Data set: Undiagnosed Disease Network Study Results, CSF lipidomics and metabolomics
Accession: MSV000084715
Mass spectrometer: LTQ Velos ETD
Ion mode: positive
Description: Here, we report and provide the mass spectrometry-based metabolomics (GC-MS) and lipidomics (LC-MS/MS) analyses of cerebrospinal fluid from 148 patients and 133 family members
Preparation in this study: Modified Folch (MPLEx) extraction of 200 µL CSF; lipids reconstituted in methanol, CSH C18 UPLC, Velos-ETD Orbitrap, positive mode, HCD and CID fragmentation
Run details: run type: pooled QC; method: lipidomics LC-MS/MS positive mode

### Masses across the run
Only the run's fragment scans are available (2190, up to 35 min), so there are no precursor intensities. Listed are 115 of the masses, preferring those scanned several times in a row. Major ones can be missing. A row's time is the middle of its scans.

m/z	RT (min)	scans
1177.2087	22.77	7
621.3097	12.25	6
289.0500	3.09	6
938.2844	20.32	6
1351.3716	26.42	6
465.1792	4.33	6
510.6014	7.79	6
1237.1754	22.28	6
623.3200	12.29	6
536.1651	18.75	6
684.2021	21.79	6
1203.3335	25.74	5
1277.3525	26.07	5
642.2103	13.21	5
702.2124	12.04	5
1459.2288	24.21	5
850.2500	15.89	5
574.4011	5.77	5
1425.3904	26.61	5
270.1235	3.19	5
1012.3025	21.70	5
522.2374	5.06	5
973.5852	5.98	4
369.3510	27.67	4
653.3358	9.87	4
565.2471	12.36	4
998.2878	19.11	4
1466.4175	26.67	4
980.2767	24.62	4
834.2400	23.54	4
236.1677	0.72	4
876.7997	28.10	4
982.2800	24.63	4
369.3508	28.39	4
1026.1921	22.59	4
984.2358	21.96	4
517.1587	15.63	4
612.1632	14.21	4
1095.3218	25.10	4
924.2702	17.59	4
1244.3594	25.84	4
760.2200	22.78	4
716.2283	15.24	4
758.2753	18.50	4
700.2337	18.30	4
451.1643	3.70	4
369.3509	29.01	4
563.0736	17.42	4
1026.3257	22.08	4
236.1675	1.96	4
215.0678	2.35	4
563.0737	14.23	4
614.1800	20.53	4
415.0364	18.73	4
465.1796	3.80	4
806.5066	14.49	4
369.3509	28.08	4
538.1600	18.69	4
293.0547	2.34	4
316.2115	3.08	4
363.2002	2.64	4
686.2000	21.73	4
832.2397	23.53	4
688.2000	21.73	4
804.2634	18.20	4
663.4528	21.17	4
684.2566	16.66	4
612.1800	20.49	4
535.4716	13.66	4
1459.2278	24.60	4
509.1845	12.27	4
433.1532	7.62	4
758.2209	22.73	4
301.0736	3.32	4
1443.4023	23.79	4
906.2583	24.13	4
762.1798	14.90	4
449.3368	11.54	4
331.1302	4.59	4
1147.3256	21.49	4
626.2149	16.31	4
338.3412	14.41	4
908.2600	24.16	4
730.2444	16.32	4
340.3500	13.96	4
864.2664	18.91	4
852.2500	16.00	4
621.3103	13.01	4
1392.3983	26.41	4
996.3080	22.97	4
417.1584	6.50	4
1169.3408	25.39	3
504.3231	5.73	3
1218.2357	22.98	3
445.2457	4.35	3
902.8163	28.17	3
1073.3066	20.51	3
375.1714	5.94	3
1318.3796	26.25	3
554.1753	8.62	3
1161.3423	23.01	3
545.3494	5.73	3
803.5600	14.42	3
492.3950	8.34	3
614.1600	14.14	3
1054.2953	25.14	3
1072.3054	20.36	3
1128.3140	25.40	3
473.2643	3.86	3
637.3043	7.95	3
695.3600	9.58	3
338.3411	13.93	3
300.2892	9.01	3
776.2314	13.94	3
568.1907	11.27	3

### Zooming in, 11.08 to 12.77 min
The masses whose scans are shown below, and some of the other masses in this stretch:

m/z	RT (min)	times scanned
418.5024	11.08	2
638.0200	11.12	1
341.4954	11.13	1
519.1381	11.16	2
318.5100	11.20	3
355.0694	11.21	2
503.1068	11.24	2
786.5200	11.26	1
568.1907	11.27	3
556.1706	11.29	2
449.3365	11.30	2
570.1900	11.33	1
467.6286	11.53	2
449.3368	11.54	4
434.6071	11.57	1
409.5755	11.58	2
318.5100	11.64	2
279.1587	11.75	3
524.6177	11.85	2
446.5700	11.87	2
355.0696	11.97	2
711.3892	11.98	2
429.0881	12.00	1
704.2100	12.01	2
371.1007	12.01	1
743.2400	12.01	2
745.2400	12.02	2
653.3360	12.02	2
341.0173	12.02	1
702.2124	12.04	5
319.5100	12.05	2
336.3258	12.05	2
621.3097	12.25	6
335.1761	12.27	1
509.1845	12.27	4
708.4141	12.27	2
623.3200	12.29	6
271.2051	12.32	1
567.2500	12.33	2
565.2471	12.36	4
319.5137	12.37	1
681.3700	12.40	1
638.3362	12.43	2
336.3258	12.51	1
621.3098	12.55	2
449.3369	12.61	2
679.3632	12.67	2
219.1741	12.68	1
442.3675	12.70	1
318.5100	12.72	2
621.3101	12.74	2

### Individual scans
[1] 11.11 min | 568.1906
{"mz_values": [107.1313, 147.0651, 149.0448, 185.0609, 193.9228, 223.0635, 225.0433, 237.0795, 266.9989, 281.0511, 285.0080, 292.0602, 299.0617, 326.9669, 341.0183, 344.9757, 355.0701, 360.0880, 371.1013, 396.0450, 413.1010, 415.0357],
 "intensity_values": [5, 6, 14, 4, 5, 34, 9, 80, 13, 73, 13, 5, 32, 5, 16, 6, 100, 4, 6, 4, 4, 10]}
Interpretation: By mass alone: 149.0448 C5H9O5+, 147.0651 C6H11O4+. Formula: undetermined. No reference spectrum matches.

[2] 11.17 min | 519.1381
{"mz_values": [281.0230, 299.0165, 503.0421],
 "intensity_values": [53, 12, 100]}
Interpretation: Likely siloxane background ion. A better scan would help confirm this. (p = 0.93)

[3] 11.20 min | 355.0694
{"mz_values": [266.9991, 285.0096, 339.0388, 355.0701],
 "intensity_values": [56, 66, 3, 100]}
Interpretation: Likely siloxane background ion. (p = 0.95)

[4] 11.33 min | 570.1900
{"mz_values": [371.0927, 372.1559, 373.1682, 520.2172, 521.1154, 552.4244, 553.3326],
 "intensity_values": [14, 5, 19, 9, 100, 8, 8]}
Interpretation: Tentative composition C28H32N3O8S+. Much of the strong signal is not assigned to this ion.

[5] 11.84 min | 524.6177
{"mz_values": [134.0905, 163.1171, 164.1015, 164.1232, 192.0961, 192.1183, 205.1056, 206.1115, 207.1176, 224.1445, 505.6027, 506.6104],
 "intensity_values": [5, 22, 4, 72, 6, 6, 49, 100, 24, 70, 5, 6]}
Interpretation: Likely inorganic or metal-containing ion. A better scan would help confirm this. (p = 0.78)

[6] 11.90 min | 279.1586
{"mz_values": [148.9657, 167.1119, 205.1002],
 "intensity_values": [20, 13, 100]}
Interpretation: Tentative composition C16H23O4+.

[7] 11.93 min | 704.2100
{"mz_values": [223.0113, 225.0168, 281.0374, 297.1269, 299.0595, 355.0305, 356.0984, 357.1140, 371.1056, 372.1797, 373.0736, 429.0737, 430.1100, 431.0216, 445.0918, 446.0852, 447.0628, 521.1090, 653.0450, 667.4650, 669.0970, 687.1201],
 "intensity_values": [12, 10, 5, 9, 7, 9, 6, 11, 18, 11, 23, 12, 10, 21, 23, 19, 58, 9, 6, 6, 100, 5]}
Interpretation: Likely siloxane background ion. A better scan would help confirm this. (p = 0.93)

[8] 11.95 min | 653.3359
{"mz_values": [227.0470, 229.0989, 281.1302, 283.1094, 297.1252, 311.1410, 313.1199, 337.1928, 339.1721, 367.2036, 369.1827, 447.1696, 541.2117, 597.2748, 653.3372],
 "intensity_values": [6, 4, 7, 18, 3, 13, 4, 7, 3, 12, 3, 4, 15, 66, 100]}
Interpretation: Precursor loses C4H8 to 597.2748. Formula candidates: C34H55O8P2+ 0.79. If right, neutral C34H54O8P2, [M+H]+. Assuming C34H55O8P2+: assigned product ions: 597.2748 C30H47O8P2+, 541.2117 C26H39O8P2+, 447.1696 C20H33O7P2+, 369.1827 C19H30O5P+, 367.2036 C20H32O4P+, 339.1721 C18H28O4P+, 337.1928 C19H30O3P+, 313.1199 C15H22O5P+, 311.1410 C16H24O4P+, 297.1252 C15H22O4P+, 283.1094 C14H20O4P+, 281.1302 C15H22O3P+, 229.0989 C11H18O3P+, 227.0470 C10H12O4P+. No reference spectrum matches.

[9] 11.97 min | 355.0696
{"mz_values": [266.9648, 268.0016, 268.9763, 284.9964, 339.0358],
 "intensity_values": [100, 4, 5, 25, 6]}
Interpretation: Likely siloxane background ion. A better scan would help confirm this. (p = 0.93)

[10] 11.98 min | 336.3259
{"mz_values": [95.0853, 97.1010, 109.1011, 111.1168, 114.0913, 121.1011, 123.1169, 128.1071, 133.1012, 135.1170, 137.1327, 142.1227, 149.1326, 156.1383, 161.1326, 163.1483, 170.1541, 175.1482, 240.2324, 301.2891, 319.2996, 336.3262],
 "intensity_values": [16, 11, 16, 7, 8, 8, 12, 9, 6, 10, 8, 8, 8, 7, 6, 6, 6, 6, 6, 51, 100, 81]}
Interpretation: Composition C22H42NO+; not identified further. (p = 0.99).
Annotated peaks:
- 95.0853: C7H11+
- 97.1010: C7H13+
- 109.1011: C8H13+
- 111.1168: C8H15+
- 114.0913: C6H12NO+
- 121.1011: C9H13+
- 123.1169: C9H15+
- 128.1071: C7H14NO+
- 133.1012: C10H13+
- 135.1170: C10H15+
- 137.1327: C10H17+
- 142.1227: C8H16NO+
- 149.1326: C11H17+
- 156.1383: C9H18NO+
- 161.1326: C12H17+
- 163.1483: C12H19+
- 170.1541: C10H20NO+
- 175.1482: C13H19+
- 240.2324: C15H30NO+ (loss of C7H12)
- 301.2891: C22H37+ (loss of H2O + NH3)
- 319.2996: C22H39O+ (loss of NH3)
- 336.3262: C22H42NO+ (precursor)

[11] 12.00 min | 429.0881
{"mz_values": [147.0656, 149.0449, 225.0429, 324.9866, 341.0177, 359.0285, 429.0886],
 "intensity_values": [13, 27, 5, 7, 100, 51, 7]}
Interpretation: Likely siloxane background ion. (p = 0.95)

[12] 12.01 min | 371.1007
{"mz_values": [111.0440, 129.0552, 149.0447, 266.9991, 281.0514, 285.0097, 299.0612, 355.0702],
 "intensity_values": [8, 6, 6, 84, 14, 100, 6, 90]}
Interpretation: By mass alone: 149.0447 C5H9O5+, 111.0440 C6H7O2+. Formula: undetermined. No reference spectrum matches.

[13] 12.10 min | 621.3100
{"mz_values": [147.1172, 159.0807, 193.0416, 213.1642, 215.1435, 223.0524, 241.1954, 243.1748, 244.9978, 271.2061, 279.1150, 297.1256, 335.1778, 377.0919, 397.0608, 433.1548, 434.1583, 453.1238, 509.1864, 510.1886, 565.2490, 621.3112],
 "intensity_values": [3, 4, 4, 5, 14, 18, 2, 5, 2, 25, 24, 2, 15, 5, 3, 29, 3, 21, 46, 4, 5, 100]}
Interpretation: Ion C33H51O7P2+, likely [M+H]+ of C33H50O7P2; structure open. (p = 0.96). Class: Benzene and substituted derivatives.
Annotated peaks:
- 147.1172: C11H15+
- 159.0807: C11H11O+
- 213.1642: C16H21+
- 215.1435: C15H19O+
- 223.0524: C11H12O3P+
- 241.1954: C18H25+
- 243.1748: C17H23O+
- 244.9978: C5H11O7P2+
- 271.2061: C19H27O+
- 279.1150: C15H20O3P+
- 297.1256: C15H22O4P+
- 335.1778: C19H28O3P+
- 377.0919: C15H23O7P2+
- 397.0608: C17H19O7P2+
- 433.1548: C19H31O7P2+
- 453.1238: C21H27O7P2+
- 509.1864: C25H35O7P2+
- 565.2490: C29H43O7P2+ (loss of C4H8)
- 621.3112: C33H51O7P2+ (precursor)

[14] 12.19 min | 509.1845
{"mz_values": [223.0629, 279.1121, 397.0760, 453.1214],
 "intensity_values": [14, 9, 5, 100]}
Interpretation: Formula candidates: C26H29N4O5S+ 0.09. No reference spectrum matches.

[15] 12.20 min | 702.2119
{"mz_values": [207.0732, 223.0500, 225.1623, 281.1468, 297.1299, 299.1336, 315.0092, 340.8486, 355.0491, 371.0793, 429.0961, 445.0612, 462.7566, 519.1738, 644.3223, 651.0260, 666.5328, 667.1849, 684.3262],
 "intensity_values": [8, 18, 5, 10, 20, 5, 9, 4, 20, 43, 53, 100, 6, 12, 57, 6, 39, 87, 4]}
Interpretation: Likely siloxane background ion. A better scan would help confirm this. (p = 0.93)

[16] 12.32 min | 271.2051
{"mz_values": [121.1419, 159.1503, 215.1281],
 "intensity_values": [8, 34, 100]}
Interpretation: Composition C19H27O+; not identified further. A better scan would help confirm this. Much of the strong signal is not assigned to this ion.

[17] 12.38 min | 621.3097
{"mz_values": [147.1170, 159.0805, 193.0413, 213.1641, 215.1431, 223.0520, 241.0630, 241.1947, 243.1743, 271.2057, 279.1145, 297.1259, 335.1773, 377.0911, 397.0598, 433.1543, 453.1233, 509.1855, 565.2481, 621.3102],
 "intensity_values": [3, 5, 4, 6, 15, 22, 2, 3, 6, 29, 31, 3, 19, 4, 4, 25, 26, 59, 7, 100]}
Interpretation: Ion C33H51O7P2+, likely [M+H]+ of C33H50O7P2; structure open. (p = 0.96).
Annotated peaks:
- 147.1170: C11H15+
- 159.0805: C11H11O+
- 213.1641: C16H21+
- 215.1431: C15H19O+
- 223.0520: C11H12O3P+
- 241.0630: C11H14O4P+
- 241.1947: C18H25+
- 243.1743: C17H23O+
- 271.2057: C19H27O+
- 279.1145: C15H20O3P+
- 297.1259: C15H22O4P+
- 335.1773: C19H28O3P+
- 377.0911: C15H23O7P2+
- 397.0598: C17H19O7P2+
- 433.1543: C19H31O7P2+
- 453.1233: C21H27O7P2+
- 509.1855: C25H35O7P2+
- 565.2481: C29H43O7P2+ (loss of C4H8)
- 621.3102: C33H51O7P2+ (precursor)

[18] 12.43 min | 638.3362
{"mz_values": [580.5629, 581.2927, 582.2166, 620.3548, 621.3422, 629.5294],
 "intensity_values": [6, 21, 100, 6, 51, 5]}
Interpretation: Tentative composition C33H54NO7P2+. This ion alone may not settle the call. Much of the strong signal is not assigned to this ion.

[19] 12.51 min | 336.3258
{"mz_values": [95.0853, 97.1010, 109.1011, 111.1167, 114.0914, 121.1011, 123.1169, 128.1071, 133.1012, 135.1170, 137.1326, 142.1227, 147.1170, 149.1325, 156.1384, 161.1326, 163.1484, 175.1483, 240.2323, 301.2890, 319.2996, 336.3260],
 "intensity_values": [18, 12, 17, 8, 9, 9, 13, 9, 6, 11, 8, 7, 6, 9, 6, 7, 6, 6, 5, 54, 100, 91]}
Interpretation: Composition C22H42NO+; not identified further. (p = 0.98).
Annotated peaks:
- 95.0853: C7H11+
- 97.1010: C7H13+
- 109.1011: C8H13+
- 111.1167: C8H15+
- 114.0914: C6H12NO+
- 121.1011: C9H13+
- 123.1169: C9H15+
- 128.1071: C7H14NO+
- 133.1012: C10H13+
- 135.1170: C10H15+
- 137.1326: C10H17+
- 142.1227: C8H16NO+
- 147.1170: C11H15+
- 149.1325: C11H17+
- 156.1384: C9H18NO+
- 161.1326: C12H17+
- 163.1484: C12H19+
- 175.1483: C13H19+
- 240.2323: C15H30NO+ (loss of C7H12)
- 301.2890: C22H37+ (loss of H2O + NH3)
- 319.2996: C22H39O+ (loss of NH3)
- 336.3260: C22H42NO+ (precursor)

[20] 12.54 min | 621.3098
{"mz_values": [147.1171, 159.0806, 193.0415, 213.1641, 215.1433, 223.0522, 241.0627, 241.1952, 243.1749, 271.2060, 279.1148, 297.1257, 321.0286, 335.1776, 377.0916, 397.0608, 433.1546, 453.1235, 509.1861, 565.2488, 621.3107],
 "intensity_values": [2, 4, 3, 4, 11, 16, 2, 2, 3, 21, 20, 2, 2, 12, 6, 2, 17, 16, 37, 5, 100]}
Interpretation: Ion C33H51O7P2+, likely [M+H]+ of C33H50O7P2; structure open. (p = 0.96).
Annotated peaks:
- 147.1171: C11H15+
- 159.0806: C11H11O+
- 213.1641: C16H21+
- 215.1433: C15H19O+
- 223.0522: C11H12O3P+
- 241.0627: C11H14O4P+
- 241.1952: C18H25+
- 243.1749: C17H23O+
- 271.2060: C19H27O+
- 279.1148: C15H20O3P+
- 297.1257: C15H22O4P+
- 321.0286: C11H15O7P2+
- 335.1776: C19H28O3P+
- 377.0916: C15H23O7P2+
- 397.0608: C17H19O7P2+
- 433.1546: C19H31O7P2+
- 453.1235: C21H27O7P2+
- 509.1861: C25H35O7P2+
- 565.2488: C29H43O7P2+ (loss of C4H8)
- 621.3107: C33H51O7P2+ (precursor)

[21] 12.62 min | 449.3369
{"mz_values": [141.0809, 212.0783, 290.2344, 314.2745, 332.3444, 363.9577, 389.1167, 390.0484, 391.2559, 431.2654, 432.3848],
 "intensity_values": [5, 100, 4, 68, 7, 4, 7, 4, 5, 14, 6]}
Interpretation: Tentative composition C26H45N2O4+. A better scan would help confirm this. (p = 0.81).
Annotated peaks:
- 212.0783: C9H12N2O4+•

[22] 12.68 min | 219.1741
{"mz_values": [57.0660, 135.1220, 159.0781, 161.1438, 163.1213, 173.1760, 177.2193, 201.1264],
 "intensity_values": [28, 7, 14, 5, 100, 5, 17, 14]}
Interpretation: Tentative composition C15H23O+. A better scan would help confirm this. Much of the strong signal is not assigned to this ion.

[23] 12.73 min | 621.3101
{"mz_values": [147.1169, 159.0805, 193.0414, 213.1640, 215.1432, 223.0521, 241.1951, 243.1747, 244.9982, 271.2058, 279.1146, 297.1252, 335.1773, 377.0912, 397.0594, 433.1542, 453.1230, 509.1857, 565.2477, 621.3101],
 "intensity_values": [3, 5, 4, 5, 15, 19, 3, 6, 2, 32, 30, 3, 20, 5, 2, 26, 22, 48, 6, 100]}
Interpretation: Ion C33H51O7P2+, likely [M+H]+ of C33H50O7P2; structure open. (p = 0.96).
Annotated peaks:
- 147.1169: C11H15+
- 159.0805: C11H11O+
- 213.1640: C16H21+
- 215.1432: C15H19O+
- 223.0521: C11H12O3P+
- 241.1951: C18H25+
- 243.1747: C17H23O+
- 244.9982: C5H11O7P2+
- 271.2058: C19H27O+
- 279.1146: C15H20O3P+
- 297.1252: C15H22O4P+
- 335.1773: C19H28O3P+
- 377.0912: C15H23O7P2+
- 397.0594: C17H19O7P2+
- 433.1542: C19H31O7P2+
- 453.1230: C21H27O7P2+
- 509.1857: C25H35O7P2+
- 565.2477: C29H43O7P2+ (loss of C4H8)
- 621.3101: C33H51O7P2+ (precursor)

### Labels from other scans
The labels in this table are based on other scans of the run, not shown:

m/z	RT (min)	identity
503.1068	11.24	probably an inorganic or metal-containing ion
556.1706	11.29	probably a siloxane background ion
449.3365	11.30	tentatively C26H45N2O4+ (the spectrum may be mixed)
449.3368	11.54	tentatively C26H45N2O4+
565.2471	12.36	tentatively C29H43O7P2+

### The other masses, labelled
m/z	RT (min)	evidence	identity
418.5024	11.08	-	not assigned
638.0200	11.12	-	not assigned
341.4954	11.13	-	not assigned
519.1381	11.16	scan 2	probably a siloxane background ion
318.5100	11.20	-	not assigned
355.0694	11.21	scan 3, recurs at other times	probably a siloxane background ion (perhaps background, or a peak's tail)
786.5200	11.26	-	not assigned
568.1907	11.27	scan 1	not assigned
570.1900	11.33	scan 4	tentatively C28H32N3O8S+ (the spectrum may be mixed)
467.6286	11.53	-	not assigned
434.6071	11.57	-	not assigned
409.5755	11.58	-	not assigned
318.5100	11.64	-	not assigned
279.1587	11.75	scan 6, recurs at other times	tentatively C16H23O4+ (perhaps background, or a peak's tail)
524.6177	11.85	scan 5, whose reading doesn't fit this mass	not assigned
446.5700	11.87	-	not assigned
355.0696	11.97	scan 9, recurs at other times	probably a siloxane background ion (perhaps background, or a peak's tail)
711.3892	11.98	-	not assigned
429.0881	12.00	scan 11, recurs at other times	probably a siloxane background ion (perhaps background, or a peak's tail)
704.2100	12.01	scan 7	probably a siloxane background ion
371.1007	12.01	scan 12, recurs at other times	not assigned (perhaps background, or a peak's tail)
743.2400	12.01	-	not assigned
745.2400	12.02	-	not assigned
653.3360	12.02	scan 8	not assigned
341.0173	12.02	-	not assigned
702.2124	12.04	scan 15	probably a siloxane background ion
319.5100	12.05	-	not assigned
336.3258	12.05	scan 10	C22H42NO+
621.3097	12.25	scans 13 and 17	probably C33H50O7P2 [M+H]+
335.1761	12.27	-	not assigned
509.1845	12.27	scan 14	not assigned
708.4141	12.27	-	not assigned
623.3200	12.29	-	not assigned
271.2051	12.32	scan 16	probably C19H27O+ (the spectrum may be mixed)
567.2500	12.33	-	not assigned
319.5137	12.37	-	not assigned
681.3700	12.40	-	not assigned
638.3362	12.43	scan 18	tentatively C33H54NO7P2+ (the spectrum may be mixed)
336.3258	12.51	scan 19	C22H42NO+
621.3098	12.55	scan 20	probably C33H50O7P2 [M+H]+
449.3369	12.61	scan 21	tentatively C26H45N2O4+
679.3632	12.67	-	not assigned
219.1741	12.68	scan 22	tentatively C15H23O+ (the spectrum may be mixed)
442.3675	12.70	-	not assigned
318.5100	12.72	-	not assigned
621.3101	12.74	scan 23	probably C33H50O7P2 [M+H]+